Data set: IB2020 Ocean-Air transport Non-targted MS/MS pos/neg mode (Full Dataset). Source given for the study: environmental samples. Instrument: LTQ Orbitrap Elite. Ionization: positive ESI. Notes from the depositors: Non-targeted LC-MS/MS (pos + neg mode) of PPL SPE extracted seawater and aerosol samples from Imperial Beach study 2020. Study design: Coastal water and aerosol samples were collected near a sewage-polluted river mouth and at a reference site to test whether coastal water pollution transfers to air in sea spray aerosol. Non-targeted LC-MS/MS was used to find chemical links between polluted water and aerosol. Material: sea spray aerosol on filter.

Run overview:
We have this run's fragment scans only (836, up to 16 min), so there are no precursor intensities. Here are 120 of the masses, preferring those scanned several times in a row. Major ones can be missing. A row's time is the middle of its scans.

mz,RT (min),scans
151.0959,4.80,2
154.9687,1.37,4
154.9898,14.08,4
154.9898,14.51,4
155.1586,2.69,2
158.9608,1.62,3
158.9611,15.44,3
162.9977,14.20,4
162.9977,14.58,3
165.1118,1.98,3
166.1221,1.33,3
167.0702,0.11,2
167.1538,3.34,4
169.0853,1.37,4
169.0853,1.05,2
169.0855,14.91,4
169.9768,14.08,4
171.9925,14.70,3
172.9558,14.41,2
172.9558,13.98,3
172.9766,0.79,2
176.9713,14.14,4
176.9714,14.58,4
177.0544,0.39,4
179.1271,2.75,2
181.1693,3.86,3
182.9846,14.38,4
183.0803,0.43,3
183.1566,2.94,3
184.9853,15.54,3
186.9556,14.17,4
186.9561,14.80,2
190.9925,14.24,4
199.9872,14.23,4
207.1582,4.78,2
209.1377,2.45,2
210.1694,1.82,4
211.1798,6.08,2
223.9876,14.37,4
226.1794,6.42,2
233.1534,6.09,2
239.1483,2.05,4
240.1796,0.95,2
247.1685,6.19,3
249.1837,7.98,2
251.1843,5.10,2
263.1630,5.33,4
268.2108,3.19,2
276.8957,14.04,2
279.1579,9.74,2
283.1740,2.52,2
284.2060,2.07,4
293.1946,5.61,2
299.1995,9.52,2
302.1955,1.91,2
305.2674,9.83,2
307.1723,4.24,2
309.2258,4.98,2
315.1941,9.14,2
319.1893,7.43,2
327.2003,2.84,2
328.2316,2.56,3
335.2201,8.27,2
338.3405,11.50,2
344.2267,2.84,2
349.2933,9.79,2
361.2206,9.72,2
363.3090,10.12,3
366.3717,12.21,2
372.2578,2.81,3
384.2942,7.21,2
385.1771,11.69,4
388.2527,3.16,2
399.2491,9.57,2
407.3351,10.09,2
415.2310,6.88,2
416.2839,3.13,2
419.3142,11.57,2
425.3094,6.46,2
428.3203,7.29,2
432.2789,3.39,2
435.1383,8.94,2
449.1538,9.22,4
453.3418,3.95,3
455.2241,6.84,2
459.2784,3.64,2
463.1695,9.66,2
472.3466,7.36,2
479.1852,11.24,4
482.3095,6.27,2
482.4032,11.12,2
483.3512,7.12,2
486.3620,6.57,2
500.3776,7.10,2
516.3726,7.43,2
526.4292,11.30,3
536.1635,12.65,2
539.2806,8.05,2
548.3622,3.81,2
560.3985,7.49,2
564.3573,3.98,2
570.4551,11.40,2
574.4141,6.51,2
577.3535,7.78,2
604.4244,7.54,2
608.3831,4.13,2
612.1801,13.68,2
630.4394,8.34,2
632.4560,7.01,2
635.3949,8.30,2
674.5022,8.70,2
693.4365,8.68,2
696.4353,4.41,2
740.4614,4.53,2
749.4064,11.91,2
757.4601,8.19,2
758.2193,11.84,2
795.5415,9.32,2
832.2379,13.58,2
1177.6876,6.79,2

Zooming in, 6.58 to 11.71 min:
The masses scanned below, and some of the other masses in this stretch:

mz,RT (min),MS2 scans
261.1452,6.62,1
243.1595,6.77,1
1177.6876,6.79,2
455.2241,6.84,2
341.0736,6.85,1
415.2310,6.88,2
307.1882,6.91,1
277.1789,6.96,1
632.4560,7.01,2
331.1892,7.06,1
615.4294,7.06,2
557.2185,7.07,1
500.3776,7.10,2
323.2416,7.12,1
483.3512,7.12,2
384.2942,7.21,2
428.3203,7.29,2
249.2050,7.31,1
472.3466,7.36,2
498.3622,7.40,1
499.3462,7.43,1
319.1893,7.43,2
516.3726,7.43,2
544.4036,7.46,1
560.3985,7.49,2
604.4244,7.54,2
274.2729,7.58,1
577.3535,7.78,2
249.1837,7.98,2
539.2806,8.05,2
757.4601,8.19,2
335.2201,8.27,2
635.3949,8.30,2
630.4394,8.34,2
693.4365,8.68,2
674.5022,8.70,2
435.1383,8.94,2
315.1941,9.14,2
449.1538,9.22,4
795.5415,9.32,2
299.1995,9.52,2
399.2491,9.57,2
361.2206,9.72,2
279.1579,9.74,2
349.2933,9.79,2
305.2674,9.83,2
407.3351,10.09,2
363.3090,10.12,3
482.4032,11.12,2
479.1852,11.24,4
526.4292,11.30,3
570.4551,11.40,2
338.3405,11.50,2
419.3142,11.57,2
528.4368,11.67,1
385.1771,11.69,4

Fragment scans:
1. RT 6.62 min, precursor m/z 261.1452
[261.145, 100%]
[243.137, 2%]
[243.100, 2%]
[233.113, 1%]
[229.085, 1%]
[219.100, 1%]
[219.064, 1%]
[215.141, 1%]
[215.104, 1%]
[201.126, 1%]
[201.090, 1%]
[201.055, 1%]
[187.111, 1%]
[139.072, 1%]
Ion formula probably C14H22NaO3+.

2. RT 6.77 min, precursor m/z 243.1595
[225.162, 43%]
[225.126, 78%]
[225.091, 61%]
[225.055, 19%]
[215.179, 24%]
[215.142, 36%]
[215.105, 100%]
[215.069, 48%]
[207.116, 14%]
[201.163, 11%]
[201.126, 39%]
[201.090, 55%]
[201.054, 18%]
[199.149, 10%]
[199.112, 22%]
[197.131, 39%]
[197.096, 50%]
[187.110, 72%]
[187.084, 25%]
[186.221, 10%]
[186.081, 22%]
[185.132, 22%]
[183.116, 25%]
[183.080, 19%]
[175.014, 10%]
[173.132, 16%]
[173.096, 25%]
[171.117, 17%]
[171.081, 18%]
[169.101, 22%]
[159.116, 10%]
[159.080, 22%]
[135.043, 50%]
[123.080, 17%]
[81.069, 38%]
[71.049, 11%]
Fragments with one fitting formula: 123.080 C8H11O+, 81.069 C6H9+, 71.049 C4H7O+.

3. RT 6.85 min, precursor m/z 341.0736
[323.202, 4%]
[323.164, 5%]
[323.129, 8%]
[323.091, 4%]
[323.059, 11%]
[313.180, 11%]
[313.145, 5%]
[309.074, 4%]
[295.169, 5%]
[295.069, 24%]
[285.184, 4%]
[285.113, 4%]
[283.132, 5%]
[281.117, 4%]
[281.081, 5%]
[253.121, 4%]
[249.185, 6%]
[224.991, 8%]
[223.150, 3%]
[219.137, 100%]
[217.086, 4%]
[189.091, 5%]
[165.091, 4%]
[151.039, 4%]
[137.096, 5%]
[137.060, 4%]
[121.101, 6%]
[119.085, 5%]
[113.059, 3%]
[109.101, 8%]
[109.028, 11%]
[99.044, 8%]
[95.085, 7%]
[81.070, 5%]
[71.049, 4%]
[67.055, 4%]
Losses from the precursor: CH2O2 to 295.069. Fragments with one fitting formula: 109.028 C6H5O2+, 99.044 C5H7O2+, 95.085 C7H11+.

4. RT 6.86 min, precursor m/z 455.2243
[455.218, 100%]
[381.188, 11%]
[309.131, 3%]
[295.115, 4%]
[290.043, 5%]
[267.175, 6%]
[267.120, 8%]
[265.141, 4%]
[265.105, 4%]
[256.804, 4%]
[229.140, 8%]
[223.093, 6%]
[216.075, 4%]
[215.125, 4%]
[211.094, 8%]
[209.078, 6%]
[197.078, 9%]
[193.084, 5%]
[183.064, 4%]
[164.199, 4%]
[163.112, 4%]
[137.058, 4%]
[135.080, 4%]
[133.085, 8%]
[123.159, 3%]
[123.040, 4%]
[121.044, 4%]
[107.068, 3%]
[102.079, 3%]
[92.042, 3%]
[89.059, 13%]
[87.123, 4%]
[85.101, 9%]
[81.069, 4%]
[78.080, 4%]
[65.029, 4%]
Fragments with one fitting formula: 135.080 C9H11O+, 133.085 C6H13O3+, 89.059 C4H9O2+, 85.101 C6H13+, 81.069 C6H9+.

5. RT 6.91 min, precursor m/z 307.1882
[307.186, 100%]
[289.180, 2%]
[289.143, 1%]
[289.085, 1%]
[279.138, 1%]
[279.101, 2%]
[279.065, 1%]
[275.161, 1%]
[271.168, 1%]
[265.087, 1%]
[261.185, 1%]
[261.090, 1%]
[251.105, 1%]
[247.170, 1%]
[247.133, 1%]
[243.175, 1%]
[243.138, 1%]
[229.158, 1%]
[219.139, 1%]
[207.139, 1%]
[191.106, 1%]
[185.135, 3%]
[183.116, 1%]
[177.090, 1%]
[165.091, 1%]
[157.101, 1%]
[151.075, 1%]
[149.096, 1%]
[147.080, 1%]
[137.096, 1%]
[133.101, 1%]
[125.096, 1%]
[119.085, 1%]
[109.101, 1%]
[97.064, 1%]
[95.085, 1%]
Losses from the precursor: CH4O to 275.161. Fragments with one fitting formula: 165.091 C10H13O2+, 149.096 C10H13O+, 125.096 C8H13O+, 119.085 C9H11+, 109.101 C8H13+, 97.064 C6H9O+, 95.085 C7H11+.

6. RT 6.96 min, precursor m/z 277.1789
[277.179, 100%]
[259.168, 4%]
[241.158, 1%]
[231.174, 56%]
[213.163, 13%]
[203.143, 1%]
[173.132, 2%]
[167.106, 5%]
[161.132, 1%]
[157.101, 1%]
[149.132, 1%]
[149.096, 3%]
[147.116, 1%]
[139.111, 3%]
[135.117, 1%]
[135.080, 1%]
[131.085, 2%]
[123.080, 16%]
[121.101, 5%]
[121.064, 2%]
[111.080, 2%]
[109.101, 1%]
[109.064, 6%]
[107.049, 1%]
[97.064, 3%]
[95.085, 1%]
Tentatively 13-Keto-8(14)-Podocarpen-18-oic acid, CC1(C(=O)O)CCCC2(C)C3CCC(=O)C=C3CCC12 (C17H24O3, [M+H]+). (p = 0.59).
Ranked candidates for C17H24O3 [M+H]+: 13-Keto-8(14)-Podocarpen-18-oic acid, CC1(C(=O)O)CCCC2(C)C3CCC(=O)C=C3CCC12: 59%; CC1(C(=O)O)CCC2C(CCC3=CC(=O)CCC32C)C1: 4%; CC(C)=C1CC(C)(C(=O)O)C23CCCC12CC(=O)CC3: 3%; not listed: 34%
Fragment ions: 97.064 C6H9O+ (C11H16O2 lost); 109.064 C7H9O+ (C10H16O2 lost); 111.080 C7H11O+ (C10H14O2 lost); 121.101 C9H13+ (C8H12O3 lost); 123.080 C8H11O+ (C9H14O2 lost); 139.111 C9H15O+ (C8H10O2 lost); 149.096 C10H13O+ (C7H12O2 lost); 167.106 C10H15O2+ (C7H10O lost); 173.132 C13H17+ (C4H8O3 lost); 213.163 C16H21+ (CH2O2 + H2O lost); 231.174 C16H23O+ (CH2O2 lost); 259.168 C17H23O2+ (H2O lost); 277.179 precursor

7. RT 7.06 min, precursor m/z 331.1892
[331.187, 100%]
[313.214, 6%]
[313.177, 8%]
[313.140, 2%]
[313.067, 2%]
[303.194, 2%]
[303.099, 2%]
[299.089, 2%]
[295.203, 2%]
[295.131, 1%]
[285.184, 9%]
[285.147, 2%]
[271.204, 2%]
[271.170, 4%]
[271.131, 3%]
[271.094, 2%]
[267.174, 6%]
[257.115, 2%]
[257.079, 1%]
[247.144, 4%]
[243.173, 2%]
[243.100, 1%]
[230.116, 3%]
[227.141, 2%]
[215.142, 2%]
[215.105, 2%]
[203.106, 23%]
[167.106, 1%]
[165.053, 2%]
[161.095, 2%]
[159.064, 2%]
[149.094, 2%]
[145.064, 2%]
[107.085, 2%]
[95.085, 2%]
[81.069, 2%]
Likely formula C20H26O4 ([M+H]+, ion C20H27O4+). (p = 0.78).
Fragment ions: 81.069 C6H9+; 95.085 C7H11+; 107.085 C8H11+; 145.064 C10H9O+ (C10H18O3 lost); 159.064 C7H11O4+ (C13H16 lost); 161.095 C11H13O+ (C9H14O3 lost); 167.106 C10H15O2+ (C10H12O2 lost); 203.106 C13H15O2+ (C7H12O2 lost); 215.105 C14H15O2+ (C6H12O2 lost); 215.142 C15H19O+ (C5H8O3 lost); 227.141 C16H19O+ (C4H8O3 lost); 243.100 C15H15O3+ (C5H12O lost); 243.173 C17H23O+ (C3H4O3 lost); 257.115 C16H17O3+ (C4H10O lost); 267.174 C19H23O+ (CH2O2 + H2O lost); 271.131 C17H19O3+ (C3H8O lost); 285.147 C18H21O3+ (C2H6O lost); 285.184 C19H25O2+ (CH2O2 lost); 303.194 C19H27O3+ (CO lost); 331.187 precursor

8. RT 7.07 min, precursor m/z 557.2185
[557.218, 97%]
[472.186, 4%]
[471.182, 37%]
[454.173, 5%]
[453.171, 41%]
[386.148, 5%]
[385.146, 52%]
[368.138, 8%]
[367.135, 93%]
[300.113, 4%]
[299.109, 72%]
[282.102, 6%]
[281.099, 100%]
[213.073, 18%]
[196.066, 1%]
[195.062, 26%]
Likely CC(O)CC(=O)OC(C)CC(=O)OC(C)CC(=O)OC(C)CC(=O)OC(C)CC(=O)OC(C)CC(=O)O (C24H38O13, [M+Na]+). (p = 0.79). Likely class: Carboxylic acids and derivatives.
Ranked candidates for C24H38O13 [M+Na]+: CC(O)CC(=O)OC(C)CC(=O)OC(C)CC(=O)OC(C)CC(=O)OC(C)CC(=O)OC(C)CC(=O)O: 79%; not listed: 21%
Fragment ions: 195.062 C8H12NaO4+; 213.073 C8H14NaO5+; 281.099 C12H18NaO6+; 299.109 C12H20NaO7+; 367.135 C16H24NaO8+ (C8H14O5 lost); 385.146 C16H26NaO9+ (C8H12O4 lost); 453.171 C20H30NaO10+ (C4H8O3 lost); 471.182 C20H32NaO11+ (C4H6O2 lost); 557.218 precursor

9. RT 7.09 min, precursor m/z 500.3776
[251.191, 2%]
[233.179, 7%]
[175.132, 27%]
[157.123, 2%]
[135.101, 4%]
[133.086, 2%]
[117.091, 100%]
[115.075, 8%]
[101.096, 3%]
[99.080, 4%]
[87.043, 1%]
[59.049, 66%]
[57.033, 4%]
Likely PPG (8), CC(O)COC(C)COC(C)COC(C)COC(C)COC(C)COC(C)COC(C)CO (C24H50O9, [M+NH4]+). (p = 0.72). Likely class: Organooxygen compounds.
Ranked candidates for C24H50O9 [M+NH4]+: PPG (8), CC(O)COC(C)COC(C)COC(C)COC(C)COC(C)COC(C)COC(C)CO: 72%; CC(O)COC(C)COC(C)COC(C)COCC(C)OCC(C)OCC(C)OCC(C)O: 6%; not listed: 22%
Fragment ions: 57.033 C3H5O+; 59.049 C3H7O+; 115.075 C6H11O2+; 117.091 C6H13O2+; 175.132 C9H19O3+

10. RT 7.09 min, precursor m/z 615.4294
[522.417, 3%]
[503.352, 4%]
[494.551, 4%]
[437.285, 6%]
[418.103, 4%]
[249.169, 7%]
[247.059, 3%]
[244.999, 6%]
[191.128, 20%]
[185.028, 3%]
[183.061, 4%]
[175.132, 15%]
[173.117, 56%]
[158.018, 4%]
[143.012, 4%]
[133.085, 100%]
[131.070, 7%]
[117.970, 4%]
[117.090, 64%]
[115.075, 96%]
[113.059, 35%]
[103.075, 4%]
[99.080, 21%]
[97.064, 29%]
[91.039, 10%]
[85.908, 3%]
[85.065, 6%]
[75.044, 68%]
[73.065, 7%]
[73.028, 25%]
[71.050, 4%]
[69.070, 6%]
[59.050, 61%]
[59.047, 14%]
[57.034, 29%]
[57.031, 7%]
Likely formula C30H62O12 ([M+H]+, ion C30H63O12+). (p = 0.87).
Ranked candidates for C30H62O12 [M+H]+: CC(O)COC(C)COC(C)COCC(COCC(C)OCC(C)OCC(C)O)OCC(C)OCC(C)OCC(C)O: 7%; CC(CO)OCC(C)OCC(C)OCC(C)OCC(C)OCC(C)OCC(C)OCC(C)OCC(C)OCC(O)CO (in silico): 5%; COCCOCC(O)COC(C)COC(C)COC(C)COC(C)COC(C)COC(C)COC(C)COC(C)CO: 4%; CC(O)COC(C)COC(C)COC(COCC(C)OCC(C)OC(C)CO)COCC(C)OCC(C)OC(C)CO: 3%; not listed: 81%
Fragment ions: 57.034 C3H5O+; 59.050 C3H7O+; 69.070 C5H9+; 73.028 C3H5O2+; 73.065 C4H9O+; 75.044 C3H7O2+; 85.065 C5H9O+; 91.039 C3H7O3+; 97.064 C6H9O+; 99.080 C6H11O+; 103.075 C5H11O2+; 113.059 C6H9O2+; 115.075 C6H11O2+; 117.090 C6H13O2+; 131.070 C6H11O3+; 133.085 C6H13O3+; 173.117 C9H17O3+; 175.132 C9H19O3+; 191.128 C9H19O4+; 249.169 C12H25O5+

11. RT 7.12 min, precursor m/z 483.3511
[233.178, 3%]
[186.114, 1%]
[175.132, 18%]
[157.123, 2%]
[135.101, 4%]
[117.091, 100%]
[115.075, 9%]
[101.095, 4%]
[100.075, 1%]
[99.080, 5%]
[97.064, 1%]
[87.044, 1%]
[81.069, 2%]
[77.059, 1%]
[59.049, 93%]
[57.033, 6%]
Elutes with scan 9, and together they fit one molecule, C24H50O9, as [M+NH4]+ there and [M+H]+ here. Putatively PPG (8) (C24H50O9, [M+H]+): CC(O)COC(C)COC(C)COC(C)COC(C)COC(C)COC(C)COC(C)CO. Compound class: Organic oxygen compounds / Organooxygen compounds.
Fragment ions: 57.033 C3H5O+; 59.049 C3H7O+; 99.080 C6H11O+; 101.095 C6H13O+; 115.075 C6H11O2+; 117.091 C6H13O2+; 175.132 C9H19O3+

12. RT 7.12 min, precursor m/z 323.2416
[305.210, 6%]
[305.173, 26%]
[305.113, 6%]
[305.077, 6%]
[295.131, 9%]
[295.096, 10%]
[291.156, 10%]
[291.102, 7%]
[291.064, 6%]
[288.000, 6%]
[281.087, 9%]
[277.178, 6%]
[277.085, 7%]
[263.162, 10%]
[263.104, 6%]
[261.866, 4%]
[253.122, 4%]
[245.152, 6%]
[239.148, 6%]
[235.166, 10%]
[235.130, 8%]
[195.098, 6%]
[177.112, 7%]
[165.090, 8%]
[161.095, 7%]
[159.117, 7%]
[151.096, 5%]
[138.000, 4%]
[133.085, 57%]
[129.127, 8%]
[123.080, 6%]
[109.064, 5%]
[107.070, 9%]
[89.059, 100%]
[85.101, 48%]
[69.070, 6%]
Likely formula C16H34O6 ([M+H]+, ion C16H35O6+). (p = 0.73). Likely class: Organooxygen compounds.
Fragment ions: 69.070 C5H9+; 85.101 C6H13+; 89.059 C4H9O2+; 107.070 C4H11O3+; 109.064 C7H9O+; 123.080 C8H11O+; 129.127 C8H17O+ (C8H18O5 lost); 133.085 C6H13O3+ (C10H22O3 lost); 151.096 C6H15O4+ (C10H20O2 lost); 161.095 C11H13O+; 165.090 C10H13O2+; 177.112 C8H17O4+ (C8H18O2 lost); 239.148 C10H23O6+ (C6H12 lost)

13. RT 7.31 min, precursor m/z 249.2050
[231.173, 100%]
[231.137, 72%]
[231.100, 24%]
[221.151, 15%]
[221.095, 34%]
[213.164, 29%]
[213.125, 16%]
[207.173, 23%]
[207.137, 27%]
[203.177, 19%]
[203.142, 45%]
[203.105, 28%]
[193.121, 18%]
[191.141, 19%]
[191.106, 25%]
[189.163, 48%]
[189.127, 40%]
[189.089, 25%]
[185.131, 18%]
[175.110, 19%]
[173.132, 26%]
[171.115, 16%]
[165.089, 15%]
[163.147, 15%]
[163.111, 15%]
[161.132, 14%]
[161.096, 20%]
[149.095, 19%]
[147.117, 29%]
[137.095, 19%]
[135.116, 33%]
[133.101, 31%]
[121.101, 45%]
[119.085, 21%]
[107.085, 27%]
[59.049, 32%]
Ion formula probably C13H29O4+. The call may need more than this one scan.

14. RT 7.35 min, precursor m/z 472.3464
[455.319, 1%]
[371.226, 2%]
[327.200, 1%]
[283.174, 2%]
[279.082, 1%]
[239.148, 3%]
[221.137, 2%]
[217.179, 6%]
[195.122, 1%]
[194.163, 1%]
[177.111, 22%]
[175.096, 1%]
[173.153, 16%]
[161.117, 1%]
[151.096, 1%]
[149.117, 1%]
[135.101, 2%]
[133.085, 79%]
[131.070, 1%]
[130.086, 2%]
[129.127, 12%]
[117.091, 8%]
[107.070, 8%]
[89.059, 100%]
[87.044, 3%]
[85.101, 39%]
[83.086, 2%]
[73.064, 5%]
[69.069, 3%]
Tentatively CCCCCCOCCOCCOCCOCCOCCOCCOCCOCCO (C22H46O9, [M+NH4]+). (p = 0.59). Likely class: Organooxygen compounds.
Ranked candidates for C22H46O9 [M+NH4]+: CCCCCCOCCOCCOCCOCCOCCOCCOCCOCCO: 59%; CCC(C)CCOCCOCCOCCOCCOCCOCCOCCOCCO: 8%; not listed: 33%
Fragment ions: 73.064 C4H9O+; 85.101 C6H13+; 89.059 C4H9O2+; 107.070 C4H11O3+; 117.091 C6H13O2+; 129.127 C8H17O+; 133.085 C6H13O3+; 173.153 C10H21O2+; 177.111 C8H17O4+; 217.179 C12H25O3+

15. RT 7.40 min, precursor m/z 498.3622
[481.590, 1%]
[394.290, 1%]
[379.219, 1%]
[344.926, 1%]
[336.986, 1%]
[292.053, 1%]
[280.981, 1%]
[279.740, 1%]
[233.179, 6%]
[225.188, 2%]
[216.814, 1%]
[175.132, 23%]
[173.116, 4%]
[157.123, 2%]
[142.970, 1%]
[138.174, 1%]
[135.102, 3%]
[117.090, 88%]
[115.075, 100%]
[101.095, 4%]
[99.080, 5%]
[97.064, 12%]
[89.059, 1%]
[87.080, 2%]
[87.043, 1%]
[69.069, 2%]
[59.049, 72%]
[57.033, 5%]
Likely formula C24H48O9 ([M+NH4]+, ion C24H52NO9+). (p = 0.87). Likely class: Organooxygen compounds.
Fragment ions: 57.033 C3H5O+; 59.049 C3H7O+; 97.064 C6H9O+; 99.080 C6H11O+; 101.095 C6H13O+; 115.075 C6H11O2+; 117.090 C6H13O2+; 173.116 C9H17O3+; 175.132 C9H19O3+

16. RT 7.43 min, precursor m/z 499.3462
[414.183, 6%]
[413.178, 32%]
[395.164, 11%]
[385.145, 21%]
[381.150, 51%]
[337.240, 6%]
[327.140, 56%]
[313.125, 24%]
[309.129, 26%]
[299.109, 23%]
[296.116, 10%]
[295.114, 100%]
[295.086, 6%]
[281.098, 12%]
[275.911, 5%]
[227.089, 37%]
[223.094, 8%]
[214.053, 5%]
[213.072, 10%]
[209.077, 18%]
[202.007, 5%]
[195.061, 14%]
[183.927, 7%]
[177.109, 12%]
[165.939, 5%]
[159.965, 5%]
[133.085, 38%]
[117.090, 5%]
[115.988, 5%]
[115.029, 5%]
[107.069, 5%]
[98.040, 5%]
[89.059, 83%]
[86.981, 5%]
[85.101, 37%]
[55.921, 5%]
Likely formula C24H50O10 ([M+H]+, ion C24H51O10+). Some main peaks are unassigned, so the spectrum may be mixed.

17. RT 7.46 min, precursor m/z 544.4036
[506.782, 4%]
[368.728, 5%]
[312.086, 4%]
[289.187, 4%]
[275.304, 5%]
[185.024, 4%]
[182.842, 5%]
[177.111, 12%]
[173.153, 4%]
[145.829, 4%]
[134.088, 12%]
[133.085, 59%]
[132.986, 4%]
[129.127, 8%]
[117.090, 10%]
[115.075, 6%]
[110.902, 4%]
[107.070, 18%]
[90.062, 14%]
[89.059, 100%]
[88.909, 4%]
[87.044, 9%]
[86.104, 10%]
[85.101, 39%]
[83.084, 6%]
Likely formula C26H54O10 ([M+NH4]+, ion C26H58NO10+). This scan alone may not settle the call. (p = 0.89).
Fragment ions: 83.084 C6H11+; 85.101 C6H13+; 87.044 C4H7O2+; 89.059 C4H9O2+; 107.070 C4H11O3+; 115.075 C6H11O2+; 117.090 C6H13O2+; 129.127 C8H17O+; 133.085 C6H13O3+; 173.153 C10H21O2+; 177.111 C8H17O4+

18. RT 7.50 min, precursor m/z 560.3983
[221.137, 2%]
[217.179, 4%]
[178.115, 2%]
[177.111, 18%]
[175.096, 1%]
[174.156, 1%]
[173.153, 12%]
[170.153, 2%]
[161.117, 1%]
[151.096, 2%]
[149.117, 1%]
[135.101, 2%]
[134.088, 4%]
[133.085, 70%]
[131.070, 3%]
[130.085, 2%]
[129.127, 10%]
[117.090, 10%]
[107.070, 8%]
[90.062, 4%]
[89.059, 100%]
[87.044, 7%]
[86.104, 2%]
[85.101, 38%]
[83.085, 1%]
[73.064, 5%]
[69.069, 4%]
Tentatively CCCCCCOCCOCCOCCOCCOCCOCCOCCOCCOCCOCCO (C26H54O11, [M+NH4]+). (p = 0.52). Likely class: Organooxygen compounds.
Ranked candidates for C26H54O11 [M+NH4]+: CCCCCCOCCOCCOCCOCCOCCOCCOCCOCCOCCOCCO: 52%; CCC(C)CCOCCOCCOCCOCCOCCOCCOCCOCCOCCOCCO (in silico): 3%; not listed: 45%
Fragment ions: 73.064 C4H9O+; 85.101 C6H13+; 87.044 C4H7O2+; 89.059 C4H9O2+; 107.070 C4H11O3+; 117.090 C6H13O2+; 129.127 C8H17O+; 133.085 C6H13O3+; 173.153 C10H21O2+; 177.111 C8H17O4+; 217.179 C12H25O3+

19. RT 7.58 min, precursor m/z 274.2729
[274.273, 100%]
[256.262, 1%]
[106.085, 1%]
Composition C16H36NO2+; not identified further. This scan alone may not settle the call. (p = 0.98).
Fragment ions: 106.085 C4H12NO2+ (C12H24 lost); 256.262 C16H34NO+ (H2O lost); 274.273 precursor

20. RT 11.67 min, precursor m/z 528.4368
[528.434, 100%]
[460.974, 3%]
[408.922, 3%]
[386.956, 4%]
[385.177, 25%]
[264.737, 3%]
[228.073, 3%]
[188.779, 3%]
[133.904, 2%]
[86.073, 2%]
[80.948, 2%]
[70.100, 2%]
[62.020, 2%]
Ion formula probably C32H59NNaO3+. Another ion of the same compound would help confirm this.

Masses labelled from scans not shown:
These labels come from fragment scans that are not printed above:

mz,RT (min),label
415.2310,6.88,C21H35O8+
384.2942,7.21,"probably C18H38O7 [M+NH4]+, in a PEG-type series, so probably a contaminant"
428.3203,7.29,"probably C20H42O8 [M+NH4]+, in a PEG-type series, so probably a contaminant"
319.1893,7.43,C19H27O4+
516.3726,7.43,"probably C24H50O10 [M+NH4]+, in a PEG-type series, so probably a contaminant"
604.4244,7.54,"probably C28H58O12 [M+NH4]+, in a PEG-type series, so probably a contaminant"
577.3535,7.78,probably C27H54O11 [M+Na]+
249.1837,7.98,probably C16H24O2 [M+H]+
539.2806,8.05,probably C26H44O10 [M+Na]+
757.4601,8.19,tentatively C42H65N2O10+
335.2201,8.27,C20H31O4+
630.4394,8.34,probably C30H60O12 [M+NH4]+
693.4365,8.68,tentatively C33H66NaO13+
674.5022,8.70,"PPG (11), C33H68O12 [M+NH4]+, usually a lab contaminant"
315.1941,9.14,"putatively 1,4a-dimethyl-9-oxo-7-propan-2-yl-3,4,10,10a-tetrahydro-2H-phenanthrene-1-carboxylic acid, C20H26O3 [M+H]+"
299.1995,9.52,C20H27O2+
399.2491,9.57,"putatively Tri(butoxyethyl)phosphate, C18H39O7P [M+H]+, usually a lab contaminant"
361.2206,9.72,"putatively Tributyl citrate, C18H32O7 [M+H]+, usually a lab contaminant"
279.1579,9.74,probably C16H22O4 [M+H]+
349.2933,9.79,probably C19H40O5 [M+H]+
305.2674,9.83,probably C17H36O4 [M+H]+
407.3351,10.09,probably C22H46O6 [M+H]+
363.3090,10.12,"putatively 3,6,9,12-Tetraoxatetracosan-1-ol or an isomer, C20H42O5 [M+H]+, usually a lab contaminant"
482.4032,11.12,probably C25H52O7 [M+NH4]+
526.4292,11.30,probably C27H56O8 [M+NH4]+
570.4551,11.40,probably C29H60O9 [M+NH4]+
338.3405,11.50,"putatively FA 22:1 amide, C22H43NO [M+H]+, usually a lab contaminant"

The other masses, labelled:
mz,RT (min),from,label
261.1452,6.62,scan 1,tentatively C14H22NaO3+
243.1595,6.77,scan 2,unknown
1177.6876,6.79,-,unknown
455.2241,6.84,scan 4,unknown
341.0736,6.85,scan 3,unknown
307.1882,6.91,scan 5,unknown
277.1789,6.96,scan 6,"tentatively 13-Keto-8(14)-Podocarpen-18-oic acid, C17H24O3 [M+H]+"
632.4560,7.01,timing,probably [M+NH4]+ of the molecule that gives 615.4294 (C30H62O12)
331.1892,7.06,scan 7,probably C20H26O4 [M+H]+
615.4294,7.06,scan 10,probably C30H62O12 [M+H]+
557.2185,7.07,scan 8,"likely CC(O)CC(=O)OC(C)CC(=O)OC(C)CC(=O)OC(C)CC(=O)OC(C)CC(=O)OC(C)CC(=O)O, C24H38O13 [M+Na]+, usually a lab contaminant"
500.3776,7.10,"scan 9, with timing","probably [M+NH4]+ of the molecule that gives 483.3512 (putatively PPG (8)), usually a lab contaminant"
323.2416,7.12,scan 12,"probably C16H34O6 [M+H]+, in a PEG-type series, so probably a contaminant"
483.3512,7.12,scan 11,"putatively PPG (8), C24H50O9 [M+H]+, usually a lab contaminant"
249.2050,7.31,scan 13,tentatively C13H29O4+
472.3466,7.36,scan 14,"tentatively CCCCCCOCCOCCOCCOCCOCCOCCOCCOCCO, C22H46O9 [M+NH4]+, usually a lab contaminant"
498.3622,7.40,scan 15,probably C24H48O9 [M+NH4]+
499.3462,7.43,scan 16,"probably C24H50O10 [M+H]+ (the spectrum may be mixed), in a PEG-type series, so probably a contaminant"
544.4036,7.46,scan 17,probably C26H54O10 [M+NH4]+
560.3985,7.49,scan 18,"tentatively CCCCCCOCCOCCOCCOCCOCCOCCOCCOCCOCCOCCO, C26H54O11 [M+NH4]+, usually a lab contaminant"
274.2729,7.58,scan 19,probably C16H36NO2+
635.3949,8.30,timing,probably [M+Na]+ of the molecule that gives 630.4394 (C30H60O12)
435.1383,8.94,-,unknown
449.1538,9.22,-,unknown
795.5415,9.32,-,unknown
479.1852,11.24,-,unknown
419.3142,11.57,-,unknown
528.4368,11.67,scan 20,tentatively C32H59NNaO3+
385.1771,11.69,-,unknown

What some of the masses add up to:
- At 7.06 min, 2 masses probably come from one molecule, C30H62O12: 615.4294 [M+H]+ and 632.4560 [M+NH4]+.
- At 7.12 min, 2 masses probably come from one molecule, putatively PPG (8) (C24H50O9), usually a lab contaminant: 483.3512 [M+H]+ and 500.3776 [M+NH4]+.
- At 8.34 min, 2 masses probably come from one molecule, C30H60O12: 630.4394 [M+NH4]+ and 635.3949 [M+Na]+.